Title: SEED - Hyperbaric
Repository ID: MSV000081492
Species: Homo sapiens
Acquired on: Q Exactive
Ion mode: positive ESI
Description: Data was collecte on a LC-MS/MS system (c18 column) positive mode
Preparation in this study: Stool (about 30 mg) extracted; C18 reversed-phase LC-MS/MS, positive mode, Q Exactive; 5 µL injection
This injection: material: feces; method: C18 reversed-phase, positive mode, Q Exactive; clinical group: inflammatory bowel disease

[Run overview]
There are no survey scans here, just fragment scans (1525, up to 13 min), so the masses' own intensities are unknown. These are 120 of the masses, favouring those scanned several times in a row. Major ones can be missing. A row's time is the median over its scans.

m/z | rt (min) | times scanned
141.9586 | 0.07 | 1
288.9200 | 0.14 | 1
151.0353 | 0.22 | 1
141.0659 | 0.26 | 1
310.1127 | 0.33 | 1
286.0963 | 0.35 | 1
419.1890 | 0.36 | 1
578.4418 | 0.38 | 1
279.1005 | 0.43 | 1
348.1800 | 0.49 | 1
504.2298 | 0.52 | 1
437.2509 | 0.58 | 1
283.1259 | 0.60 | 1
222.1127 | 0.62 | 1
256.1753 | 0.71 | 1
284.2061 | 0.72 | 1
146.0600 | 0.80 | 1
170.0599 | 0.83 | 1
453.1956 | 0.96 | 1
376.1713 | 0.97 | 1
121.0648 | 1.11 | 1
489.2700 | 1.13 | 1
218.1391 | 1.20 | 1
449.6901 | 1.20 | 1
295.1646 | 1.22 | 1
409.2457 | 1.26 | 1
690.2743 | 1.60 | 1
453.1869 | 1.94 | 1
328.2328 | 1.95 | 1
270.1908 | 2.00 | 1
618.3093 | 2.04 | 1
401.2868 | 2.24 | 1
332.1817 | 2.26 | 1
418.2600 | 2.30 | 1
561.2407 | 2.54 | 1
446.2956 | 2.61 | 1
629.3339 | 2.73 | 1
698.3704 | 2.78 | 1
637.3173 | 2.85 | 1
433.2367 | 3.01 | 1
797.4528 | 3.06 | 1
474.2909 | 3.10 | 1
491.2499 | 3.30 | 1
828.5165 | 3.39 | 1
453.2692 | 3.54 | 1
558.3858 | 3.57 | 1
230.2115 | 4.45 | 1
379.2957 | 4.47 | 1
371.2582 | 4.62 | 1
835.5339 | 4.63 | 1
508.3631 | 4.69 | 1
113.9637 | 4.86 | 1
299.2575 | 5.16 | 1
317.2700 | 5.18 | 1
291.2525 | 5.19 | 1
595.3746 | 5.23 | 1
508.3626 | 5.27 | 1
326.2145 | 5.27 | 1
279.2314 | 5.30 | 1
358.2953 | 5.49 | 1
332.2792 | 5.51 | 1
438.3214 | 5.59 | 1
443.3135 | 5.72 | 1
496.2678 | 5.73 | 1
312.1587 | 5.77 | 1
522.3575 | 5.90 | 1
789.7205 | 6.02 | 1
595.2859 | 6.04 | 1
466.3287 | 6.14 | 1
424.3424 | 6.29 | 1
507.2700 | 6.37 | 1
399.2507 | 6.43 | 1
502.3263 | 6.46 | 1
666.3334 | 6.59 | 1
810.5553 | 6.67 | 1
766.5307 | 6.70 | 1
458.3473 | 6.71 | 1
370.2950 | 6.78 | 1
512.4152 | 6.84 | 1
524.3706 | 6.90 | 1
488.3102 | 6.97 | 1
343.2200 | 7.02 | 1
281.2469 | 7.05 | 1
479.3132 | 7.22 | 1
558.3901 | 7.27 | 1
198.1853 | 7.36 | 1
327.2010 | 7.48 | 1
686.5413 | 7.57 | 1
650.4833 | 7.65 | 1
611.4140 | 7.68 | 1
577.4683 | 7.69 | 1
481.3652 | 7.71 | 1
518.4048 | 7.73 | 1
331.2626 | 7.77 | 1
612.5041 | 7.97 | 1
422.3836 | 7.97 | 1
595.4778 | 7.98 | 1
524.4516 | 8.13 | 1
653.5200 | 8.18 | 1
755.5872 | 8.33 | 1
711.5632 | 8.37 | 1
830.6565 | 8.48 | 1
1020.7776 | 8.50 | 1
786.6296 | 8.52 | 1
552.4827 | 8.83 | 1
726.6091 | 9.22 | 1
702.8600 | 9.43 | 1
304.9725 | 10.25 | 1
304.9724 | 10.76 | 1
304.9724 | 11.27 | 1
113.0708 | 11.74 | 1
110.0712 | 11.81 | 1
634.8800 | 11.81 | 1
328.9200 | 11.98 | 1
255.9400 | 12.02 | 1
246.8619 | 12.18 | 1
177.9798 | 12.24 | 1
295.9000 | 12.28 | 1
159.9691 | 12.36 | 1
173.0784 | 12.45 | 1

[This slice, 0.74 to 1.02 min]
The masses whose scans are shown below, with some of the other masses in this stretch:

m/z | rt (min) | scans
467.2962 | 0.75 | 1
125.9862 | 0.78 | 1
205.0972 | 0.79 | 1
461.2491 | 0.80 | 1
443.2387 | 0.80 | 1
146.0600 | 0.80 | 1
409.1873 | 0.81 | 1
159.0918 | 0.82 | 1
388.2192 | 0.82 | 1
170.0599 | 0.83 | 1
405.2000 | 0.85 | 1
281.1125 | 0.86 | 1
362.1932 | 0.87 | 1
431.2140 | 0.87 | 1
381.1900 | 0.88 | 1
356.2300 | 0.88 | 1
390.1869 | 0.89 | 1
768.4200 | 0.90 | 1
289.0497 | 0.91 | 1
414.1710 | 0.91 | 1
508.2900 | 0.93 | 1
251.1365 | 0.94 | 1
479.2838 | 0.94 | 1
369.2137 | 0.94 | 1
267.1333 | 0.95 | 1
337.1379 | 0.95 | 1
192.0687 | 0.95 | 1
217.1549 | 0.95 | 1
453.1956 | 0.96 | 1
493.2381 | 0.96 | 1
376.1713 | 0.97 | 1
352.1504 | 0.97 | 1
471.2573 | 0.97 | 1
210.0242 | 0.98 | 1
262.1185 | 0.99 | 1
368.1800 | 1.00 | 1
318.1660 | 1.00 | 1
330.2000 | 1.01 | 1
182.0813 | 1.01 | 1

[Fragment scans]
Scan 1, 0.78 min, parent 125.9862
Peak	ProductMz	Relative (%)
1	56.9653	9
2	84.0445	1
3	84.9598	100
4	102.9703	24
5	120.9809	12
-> Likely calcium adduct ion: CaC3H4NO2+.

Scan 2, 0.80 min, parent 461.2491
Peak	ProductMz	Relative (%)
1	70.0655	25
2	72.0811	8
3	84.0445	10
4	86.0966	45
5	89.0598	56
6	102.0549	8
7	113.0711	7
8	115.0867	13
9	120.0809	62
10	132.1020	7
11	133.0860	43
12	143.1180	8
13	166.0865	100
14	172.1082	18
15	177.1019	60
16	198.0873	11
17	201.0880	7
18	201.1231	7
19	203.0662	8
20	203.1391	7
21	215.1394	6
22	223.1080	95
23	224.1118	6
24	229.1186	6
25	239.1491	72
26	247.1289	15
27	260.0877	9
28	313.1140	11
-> Low-mass fragments fit 172.1082 C7H14N3O2+, 143.1180 C7H15N2O+, 133.0860 C6H13O3+, 132.1020 C6H14NO2+, 120.0809 C8H10N+, 115.0867 C5H11N2O+, 113.0711 C5H9N2O+, 102.0549 C4H8NO2+, 89.0598 C4H9O2+, 86.0966 C5H12N+, 84.0445 C4H6NO+, 72.0811 C4H10N+, 70.0655 C4H8N+. Often a marker: 133.0860 (polyethylene glycol unit), 120.0809 (phenylalanine immonium), 89.0598 (polyethylene glycol unit); isomers are possible. Candidate ion formulas, none certain: C21H37N2O9+ 0.50.

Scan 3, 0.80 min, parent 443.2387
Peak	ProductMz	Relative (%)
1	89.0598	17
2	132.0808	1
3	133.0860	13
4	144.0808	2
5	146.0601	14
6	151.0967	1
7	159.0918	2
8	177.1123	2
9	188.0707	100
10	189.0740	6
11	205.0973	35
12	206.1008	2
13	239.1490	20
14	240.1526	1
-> Candidate ion formulas, none certain: C21H35N2O8+ 0.53. If right, neutral C21H34N2O8, [M+H]+. If C21H35N2O8+: fragments: 239.1490 C10H23O6+, 205.0973 C11H13N2O2+, 188.0707 C11H10NO2+, 146.0601 C9H8NO+, 133.0860 C6H13O3+, 89.0598 C4H9O2+.

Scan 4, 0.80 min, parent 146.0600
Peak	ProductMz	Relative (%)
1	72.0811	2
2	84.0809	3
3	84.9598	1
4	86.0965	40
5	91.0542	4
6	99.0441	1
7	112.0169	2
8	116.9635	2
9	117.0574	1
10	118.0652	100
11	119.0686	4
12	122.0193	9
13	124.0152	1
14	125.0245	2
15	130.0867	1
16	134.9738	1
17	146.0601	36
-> Composition C9H8NO+; not identified further. A better scan would help confirm this.
Peak assignments:
  146.0601 = C9H8NO+ precursor
  118.0652 = C8H8N+ (CO lost)
  91.0542 = C7H7+ (C2HNO lost)

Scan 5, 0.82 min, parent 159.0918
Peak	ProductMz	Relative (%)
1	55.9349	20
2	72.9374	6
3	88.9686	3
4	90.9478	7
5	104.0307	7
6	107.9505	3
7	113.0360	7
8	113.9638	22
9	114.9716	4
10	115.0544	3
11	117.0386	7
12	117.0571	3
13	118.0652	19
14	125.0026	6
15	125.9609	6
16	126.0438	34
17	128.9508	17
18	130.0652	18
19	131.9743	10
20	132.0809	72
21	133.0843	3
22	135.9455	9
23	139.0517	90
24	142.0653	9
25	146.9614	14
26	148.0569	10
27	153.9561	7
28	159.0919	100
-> Composition C10H11N2+; not identified further. A better scan would help confirm this. Much of the strong signal is not assigned to this ion.

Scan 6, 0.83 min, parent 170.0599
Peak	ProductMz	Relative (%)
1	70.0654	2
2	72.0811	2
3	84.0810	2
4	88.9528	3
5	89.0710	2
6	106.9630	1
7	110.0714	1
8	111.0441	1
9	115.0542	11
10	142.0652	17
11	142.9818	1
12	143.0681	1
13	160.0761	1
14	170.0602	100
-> [M+H-H2O]+ of C11H9NO2; best candidate, uncertain: Indoleacrylic acid, O=C(O)C=Cc1c[nH]c2ccccc12.
Peak assignments:
  170.0602 = C11H8NO+ precursor
  142.0652 = C10H8N+ (CO lost)
  115.0542 = C9H7+ (C2HNO lost)
Ranked candidates for C11H9NO2 [M+H-H2O]+:
  Indoleacrylic acid, O=C(O)C=Cc1c[nH]c2ccccc12 (0.50)
  3-amino-2-naphthoic acid, Nc1cc2ccccc2cc1C(=O)O (0.09)
  not listed (0.41)

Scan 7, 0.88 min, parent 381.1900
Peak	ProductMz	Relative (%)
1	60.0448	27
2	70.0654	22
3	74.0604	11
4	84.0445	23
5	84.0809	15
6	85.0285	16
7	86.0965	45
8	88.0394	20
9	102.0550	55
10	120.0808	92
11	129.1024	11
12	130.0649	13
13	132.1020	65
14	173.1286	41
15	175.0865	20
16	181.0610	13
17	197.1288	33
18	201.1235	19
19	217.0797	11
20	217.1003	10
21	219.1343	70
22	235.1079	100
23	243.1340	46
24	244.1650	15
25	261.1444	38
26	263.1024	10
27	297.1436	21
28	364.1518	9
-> Low-mass fragments fit 173.1286 C8H17N2O2+, 132.1020 C6H14NO2+, 130.0649 C9H8N+, 129.1024 C6H13N2O+, 120.0808 C8H10N+, 102.0550 C4H8NO2+, 88.0394 C3H6NO2+, 86.0965 C5H12N+, 85.0285 C4H5O2+, 84.0809 C5H10N+, 84.0445 C4H6NO+, 74.0604 C3H8NO+, 70.0654 C4H8N+, 60.0448 C2H6NO+. Often a marker: 120.0808 (phenylalanine immonium), 86.0965 (leucine or isoleucine immonium), 84.0445 (glutamate or glutamine fragment); isomers are possible.

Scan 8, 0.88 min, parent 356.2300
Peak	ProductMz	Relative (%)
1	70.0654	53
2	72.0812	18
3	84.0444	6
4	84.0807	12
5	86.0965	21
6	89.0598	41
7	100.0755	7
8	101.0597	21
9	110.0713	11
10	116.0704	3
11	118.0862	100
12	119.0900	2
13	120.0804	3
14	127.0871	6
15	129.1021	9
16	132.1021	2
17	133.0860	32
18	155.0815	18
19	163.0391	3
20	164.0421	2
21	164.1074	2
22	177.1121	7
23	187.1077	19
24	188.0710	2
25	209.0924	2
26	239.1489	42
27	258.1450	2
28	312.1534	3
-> Low-mass fragments fit 155.0815 C7H11N2O2+, 133.0860 C6H13O3+, 129.1021 C6H13N2O+, 127.0871 C6H11N2O+, 118.0862 C5H12NO2+, 110.0713 C5H8N3+, 101.0597 C5H9O2+, 100.0755 C5H10NO+, 89.0598 C4H9O2+, 86.0965 C5H12N+, 84.0807 C5H10N+, 84.0444 C4H6NO+, 72.0812 C4H10N+, 70.0654 C4H8N+. Often a marker: 133.0860 (polyethylene glycol unit), 89.0598 (polyethylene glycol unit), 86.0965 (leucine or isoleucine immonium); isomers are possible.

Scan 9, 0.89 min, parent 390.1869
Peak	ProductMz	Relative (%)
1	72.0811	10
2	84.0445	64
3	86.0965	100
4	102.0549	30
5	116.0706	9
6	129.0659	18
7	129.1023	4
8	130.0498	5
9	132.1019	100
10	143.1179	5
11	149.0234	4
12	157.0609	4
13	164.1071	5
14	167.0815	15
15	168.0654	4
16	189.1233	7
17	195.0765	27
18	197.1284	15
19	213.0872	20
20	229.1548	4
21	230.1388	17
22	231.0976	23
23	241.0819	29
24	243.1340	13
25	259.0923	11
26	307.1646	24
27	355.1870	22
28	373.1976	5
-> Tentatively Glu-Glu-Leu, CC(C)CC(NC(=O)C(CCC(=O)O)NC(=O)C(N)CCC(=O)O)C(=O)O or a related isomer (C16H27N3O8, [M+H]+). Likely class: Polypeptides.
Peak assignments:
  259.0923 = C10H15N2O6+
  243.1340 = C11H19N2O4+
  241.0819 = C10H13N2O5+
  231.0976 = C9H15N2O5+
  230.1388 = C11H20NO4+
  229.1548 = C11H21N2O3+
  213.0872 = C9H13N2O4+
  197.1284 = C10H17N2O2+
  195.0765 = C9H11N2O3+
  189.1233 = C8H17N2O3+
  167.0815 = C8H11N2O2+
  164.1071 = C10H14NO+
  157.0609 = C6H9N2O3+
  149.0234 = C8H5O3+
  143.1179 = C7H15N2O+
  132.1019 = C6H14NO2+
  130.0498 = C5H8NO3+
  129.1023 = C6H13N2O+
  129.0659 = C5H9N2O2+
  116.0706 = C5H10NO2+
  102.0549 = C4H8NO2+
  86.0965 = C5H12N+
  84.0445 = C4H6NO+
  72.0811 = C4H10N+
Ranked candidates for C16H27N3O8 [M+H]+:
  Glu-Glu-Leu, CC(C)CC(NC(=O)C(CCC(=O)O)NC(=O)C(N)CCC(=O)O)C(=O)O (0.34)
  Glu-Glu-Ile, CCC(C)C(NC(=O)C(CCC(=O)O)NC(=O)C(N)CCC(=O)O)C(=O)O (0.10)
  not listed (0.56)

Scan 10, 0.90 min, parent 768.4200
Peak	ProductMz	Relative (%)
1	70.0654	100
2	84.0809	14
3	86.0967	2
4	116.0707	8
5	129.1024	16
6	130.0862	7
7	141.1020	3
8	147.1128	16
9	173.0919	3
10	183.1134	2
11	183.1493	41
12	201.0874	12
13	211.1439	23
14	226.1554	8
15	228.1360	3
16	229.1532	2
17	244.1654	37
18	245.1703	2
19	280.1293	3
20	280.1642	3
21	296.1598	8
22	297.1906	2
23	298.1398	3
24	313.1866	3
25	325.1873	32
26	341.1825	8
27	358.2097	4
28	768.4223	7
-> Tentatively CC(C)CC(NC(=O)C1CCCN1C(=O)C(C)NC(=O)C(N)CCC(=O)O)C(=O)NC(CC(N)=O)C(=O)N1CCCC1C(=O)NC(CCCCN)C(=O)O or a related isomer (C34H57N9O11, [M+H]+). Likely class: Polypeptides.
Peak assignments:
  768.4223 = C34H58N9O11+ precursor
  296.1598 = C14H22N3O4+
  244.1654 = C11H22N3O3+
  226.1554 = C11H20N3O2+
  211.1439 = C11H19N2O2+
  201.0874 = C8H13N2O4+
  183.1493 = C10H19N2O+
  147.1128 = C6H15N2O2+
  130.0862 = C6H12NO2+
  129.1024 = C6H13N2O+
  116.0707 = C5H10NO2+
  84.0809 = C5H10N+
  70.0654 = C4H8N+
Ranked candidates for C34H57N9O11 [M+H]+:
  CC(C)CC(NC(=O)C1CCCN1C(=O)C(C)NC(=O)C(N)CCC(=O)O)C(=O)NC(CC(N)=O)C(=O)N1CCCC1C(=O)NC(CCCCN)C(=O)O (0.21)
  not listed (0.79)

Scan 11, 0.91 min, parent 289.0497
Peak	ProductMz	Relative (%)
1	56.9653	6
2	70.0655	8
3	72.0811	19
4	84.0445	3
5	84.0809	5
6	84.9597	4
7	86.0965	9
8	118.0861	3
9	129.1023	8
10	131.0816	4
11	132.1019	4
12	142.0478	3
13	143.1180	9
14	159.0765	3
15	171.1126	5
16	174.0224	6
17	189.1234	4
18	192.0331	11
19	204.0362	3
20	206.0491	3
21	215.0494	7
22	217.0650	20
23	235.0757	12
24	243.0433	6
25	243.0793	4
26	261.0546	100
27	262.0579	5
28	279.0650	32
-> Neutral losses: CO to 261.0546. Low-mass fragments fit 86.0965 C5H12N+, 72.0811 C4H10N+, 70.0655 C4H8N+.

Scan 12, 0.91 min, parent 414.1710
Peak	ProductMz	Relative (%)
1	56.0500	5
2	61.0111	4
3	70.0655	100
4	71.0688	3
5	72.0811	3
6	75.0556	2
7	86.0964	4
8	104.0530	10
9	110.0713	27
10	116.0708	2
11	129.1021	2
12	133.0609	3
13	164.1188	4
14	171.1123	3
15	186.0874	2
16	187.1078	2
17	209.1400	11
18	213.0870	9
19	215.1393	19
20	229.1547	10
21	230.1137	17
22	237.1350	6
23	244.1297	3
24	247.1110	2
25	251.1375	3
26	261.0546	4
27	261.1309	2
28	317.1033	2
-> Low-mass fragments fit 110.0713 C5H8N3+, 70.0655 C4H8N+, 56.0500 C3H6N+. Often a marker: 110.0713 (histidine immonium), 70.0655 (proline immonium); isomers are possible.

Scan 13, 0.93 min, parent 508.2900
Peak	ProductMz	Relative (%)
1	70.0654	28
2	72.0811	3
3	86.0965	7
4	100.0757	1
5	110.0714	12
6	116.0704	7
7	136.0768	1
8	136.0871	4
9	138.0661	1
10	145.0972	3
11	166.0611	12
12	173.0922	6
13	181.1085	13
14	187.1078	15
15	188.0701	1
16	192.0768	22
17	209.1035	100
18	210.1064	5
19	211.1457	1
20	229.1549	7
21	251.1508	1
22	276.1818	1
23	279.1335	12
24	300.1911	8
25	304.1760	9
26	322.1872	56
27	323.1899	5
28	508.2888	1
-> Ion C23H38N7O6+, likely [M+H]+ of C23H37N7O6; structure open. Likely class: Polypeptides.
Peak assignments:
  508.2888 = C23H38N7O6+ precursor
  322.1872 = C15H24N5O3+
  300.1911 = C14H26N3O4+
  279.1335 = C14H19N2O4+
  229.1549 = C11H21N2O3+
  209.1035 = C9H13N4O2+
  192.0768 = C9H10N3O2+
  187.1078 = C8H15N2O3+
  181.1085 = C8H13N4O+
  173.0922 = C7H13N2O3+
  166.0611 = C7H8N3O2+
  136.0871 = C7H10N3+
  116.0704 = C5H10NO2+
  110.0714 = C5H8N3+
  86.0965 = C5H12N+
  70.0654 = C4H8N+

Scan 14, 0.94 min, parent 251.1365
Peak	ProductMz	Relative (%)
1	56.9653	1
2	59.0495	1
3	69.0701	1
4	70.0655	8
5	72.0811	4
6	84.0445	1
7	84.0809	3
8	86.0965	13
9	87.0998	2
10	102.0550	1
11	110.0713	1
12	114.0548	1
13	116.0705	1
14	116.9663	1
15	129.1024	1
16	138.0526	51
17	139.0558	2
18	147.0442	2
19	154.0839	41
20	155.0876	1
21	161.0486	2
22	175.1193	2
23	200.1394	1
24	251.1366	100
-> Ion formula probably C11H20N2NaO3+. Likely class: Carboxylic acids and derivatives.
Peak assignments:
  251.1366 = C11H20N2NaO3+ precursor
  154.0839 = C6H13NNaO2+ (C5H7NO lost)
  138.0526 = C5H9NNaO2+
  86.0965 = C5H12N+
  84.0809 = C5H10N+
  72.0811 = C4H10N+
  70.0655 = C4H8N+

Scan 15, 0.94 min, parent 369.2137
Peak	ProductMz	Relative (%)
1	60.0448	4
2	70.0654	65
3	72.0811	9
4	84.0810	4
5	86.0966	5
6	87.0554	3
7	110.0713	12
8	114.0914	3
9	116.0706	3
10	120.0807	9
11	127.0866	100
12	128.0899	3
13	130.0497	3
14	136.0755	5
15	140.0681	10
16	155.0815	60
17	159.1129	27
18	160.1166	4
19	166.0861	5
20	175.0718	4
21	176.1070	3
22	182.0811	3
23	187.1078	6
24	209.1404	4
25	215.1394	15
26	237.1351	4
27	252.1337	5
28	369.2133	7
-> Low-mass fragments fit 159.1129 C7H15N2O2+, 155.0815 C7H11N2O2+, 127.0866 C6H11N2O+, 120.0807 C8H10N+, 110.0713 C5H8N3+, 72.0811 C4H10N+, 70.0654 C4H8N+. Often a marker: 70.0654 (proline immonium); isomers are possible. Candidate ion formulas, none certain: C17H29N4O5+ 0.25.

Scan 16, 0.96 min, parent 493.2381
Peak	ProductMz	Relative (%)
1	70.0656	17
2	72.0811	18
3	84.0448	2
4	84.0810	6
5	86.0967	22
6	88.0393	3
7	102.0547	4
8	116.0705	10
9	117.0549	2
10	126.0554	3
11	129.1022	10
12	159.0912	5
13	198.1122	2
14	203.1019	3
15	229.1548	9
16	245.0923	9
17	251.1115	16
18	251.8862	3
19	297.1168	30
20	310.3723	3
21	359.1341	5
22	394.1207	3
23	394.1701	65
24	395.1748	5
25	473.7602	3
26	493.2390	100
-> Ion C20H34N6NaO7+, likely [M+Na]+ of C20H34N6O7; structure open. This ion alone may not settle the call.
Peak assignments:
  493.2390 = C20H34N6NaO7+ precursor
  394.1701 = C15H25N5NaO6+ (C5H9NO lost)
  245.0923 = C13H13N2O3+
  229.1548 = C11H21N2O3+
  159.0912 = C10H11N2+
  129.1022 = C6H13N2O+
  126.0554 = C6H8NO2+
  116.0705 = C5H10NO2+
  102.0547 = C4H8NO2+
  86.0967 = C5H12N+
  84.0810 = C5H10N+
  72.0811 = C4H10N+
  70.0656 = C4H8N+

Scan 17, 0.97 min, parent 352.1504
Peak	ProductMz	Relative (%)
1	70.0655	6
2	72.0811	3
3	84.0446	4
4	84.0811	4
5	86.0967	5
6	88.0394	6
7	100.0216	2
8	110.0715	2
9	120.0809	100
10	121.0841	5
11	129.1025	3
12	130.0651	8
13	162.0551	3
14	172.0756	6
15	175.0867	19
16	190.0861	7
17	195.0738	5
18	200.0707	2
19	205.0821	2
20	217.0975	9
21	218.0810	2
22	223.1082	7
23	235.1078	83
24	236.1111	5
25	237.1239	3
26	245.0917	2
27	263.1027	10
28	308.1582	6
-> Tentatively Asp-Phe-Ala, CC(NC(=O)C(Cc1ccccc1)NC(=O)C(N)CC(=O)O)C(=O)O or a related isomer (C16H21N3O6, [M+H]+).
Peak assignments:
  263.1027 = C13H15N2O4+ (C3H7NO2 lost)
  235.1078 = C12H15N2O3+
  223.1082 = C11H15N2O3+
  217.0975 = C12H13N2O2+
  190.0861 = C11H12NO2+
  175.0867 = C10H11N2O+
  172.0756 = C11H10NO+
  130.0651 = C9H8N+
  120.0809 = C8H10N+
  88.0394 = C3H6NO2+
  86.0967 = C5H12N+
  84.0446 = C4H6NO+
  70.0655 = C4H8N+

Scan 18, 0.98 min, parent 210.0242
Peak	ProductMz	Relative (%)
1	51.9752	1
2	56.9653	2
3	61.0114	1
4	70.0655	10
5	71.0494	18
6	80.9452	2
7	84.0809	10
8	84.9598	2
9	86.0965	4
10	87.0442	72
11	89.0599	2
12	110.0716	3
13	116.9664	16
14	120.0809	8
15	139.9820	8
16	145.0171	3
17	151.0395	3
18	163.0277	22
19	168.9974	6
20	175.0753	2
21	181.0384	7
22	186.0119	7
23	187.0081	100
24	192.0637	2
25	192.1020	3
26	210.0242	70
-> Unassigned.

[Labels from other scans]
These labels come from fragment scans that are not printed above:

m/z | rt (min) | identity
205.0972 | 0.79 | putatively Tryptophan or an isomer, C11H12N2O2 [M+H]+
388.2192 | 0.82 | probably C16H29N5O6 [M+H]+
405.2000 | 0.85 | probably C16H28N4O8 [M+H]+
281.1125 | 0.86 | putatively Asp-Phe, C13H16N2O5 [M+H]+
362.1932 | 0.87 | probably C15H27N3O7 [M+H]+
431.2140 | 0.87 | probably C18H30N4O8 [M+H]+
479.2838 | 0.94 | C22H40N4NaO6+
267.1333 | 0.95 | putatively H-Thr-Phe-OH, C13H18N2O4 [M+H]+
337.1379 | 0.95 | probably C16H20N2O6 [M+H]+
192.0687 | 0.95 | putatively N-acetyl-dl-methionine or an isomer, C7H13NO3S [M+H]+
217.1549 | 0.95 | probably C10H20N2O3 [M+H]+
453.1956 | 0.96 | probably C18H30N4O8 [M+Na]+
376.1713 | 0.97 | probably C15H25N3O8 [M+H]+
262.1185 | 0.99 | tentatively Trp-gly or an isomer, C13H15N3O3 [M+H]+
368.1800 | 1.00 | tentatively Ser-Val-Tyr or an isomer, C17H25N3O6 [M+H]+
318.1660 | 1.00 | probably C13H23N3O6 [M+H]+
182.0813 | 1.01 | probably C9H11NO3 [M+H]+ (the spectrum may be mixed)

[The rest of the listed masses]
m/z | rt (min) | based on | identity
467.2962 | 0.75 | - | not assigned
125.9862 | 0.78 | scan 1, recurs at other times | probably a calcium adduct ion (perhaps background, or a peak's tail)
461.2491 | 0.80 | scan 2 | not assigned
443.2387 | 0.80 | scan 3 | not assigned
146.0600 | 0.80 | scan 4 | probably C9H8NO+
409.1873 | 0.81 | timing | probably [2M+H]+ of the molecule that gives 205.0972 (putatively Tryptophan or an isomer)
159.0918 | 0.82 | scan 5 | probably C10H11N2+ (the spectrum may be mixed)
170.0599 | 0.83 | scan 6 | tentatively Indoleacrylic acid, C11H9NO2 [M+H-H2O]+
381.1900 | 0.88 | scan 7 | not assigned
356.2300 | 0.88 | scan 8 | not assigned
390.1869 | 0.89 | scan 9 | tentatively Glu-Glu-Leu or an isomer, C16H27N3O8 [M+H]+
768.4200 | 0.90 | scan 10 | tentatively CC(C)CC(NC(=O)C1CCCN1C(=O)C(C)NC(=O)C(N)CCC(=O)O)C(=O)NC(CC(N)=O)C(=O)N1CCCC1C(=O)NC(CCCCN)C(=O)O or an isomer, C34H57N9O11 [M+H]+
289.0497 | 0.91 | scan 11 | not assigned
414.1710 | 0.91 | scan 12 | not assigned
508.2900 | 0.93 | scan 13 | probably C23H37N7O6 [M+H]+
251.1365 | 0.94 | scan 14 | tentatively C11H20N2NaO3+
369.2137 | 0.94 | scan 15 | not assigned
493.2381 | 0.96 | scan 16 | probably C20H34N6O7 [M+Na]+
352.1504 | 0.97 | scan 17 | tentatively Asp-Phe-Ala or an isomer, C16H21N3O6 [M+H]+
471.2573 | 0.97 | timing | probably [M+H]+ of the molecule that gives 493.2381 (C20H34N6O7)
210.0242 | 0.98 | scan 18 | not assigned
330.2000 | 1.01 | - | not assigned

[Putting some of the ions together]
- At 0.79 min, 2 masses probably come from one molecule, putatively Tryptophan or an isomer (C11H12N2O2): 205.0972 [M+H]+ and 409.1873 [2M+H]+.
- At 0.96 min, 2 masses probably come from one molecule, C20H34N6O7: 493.2381 [M+Na]+ and 471.2573 [M+H]+.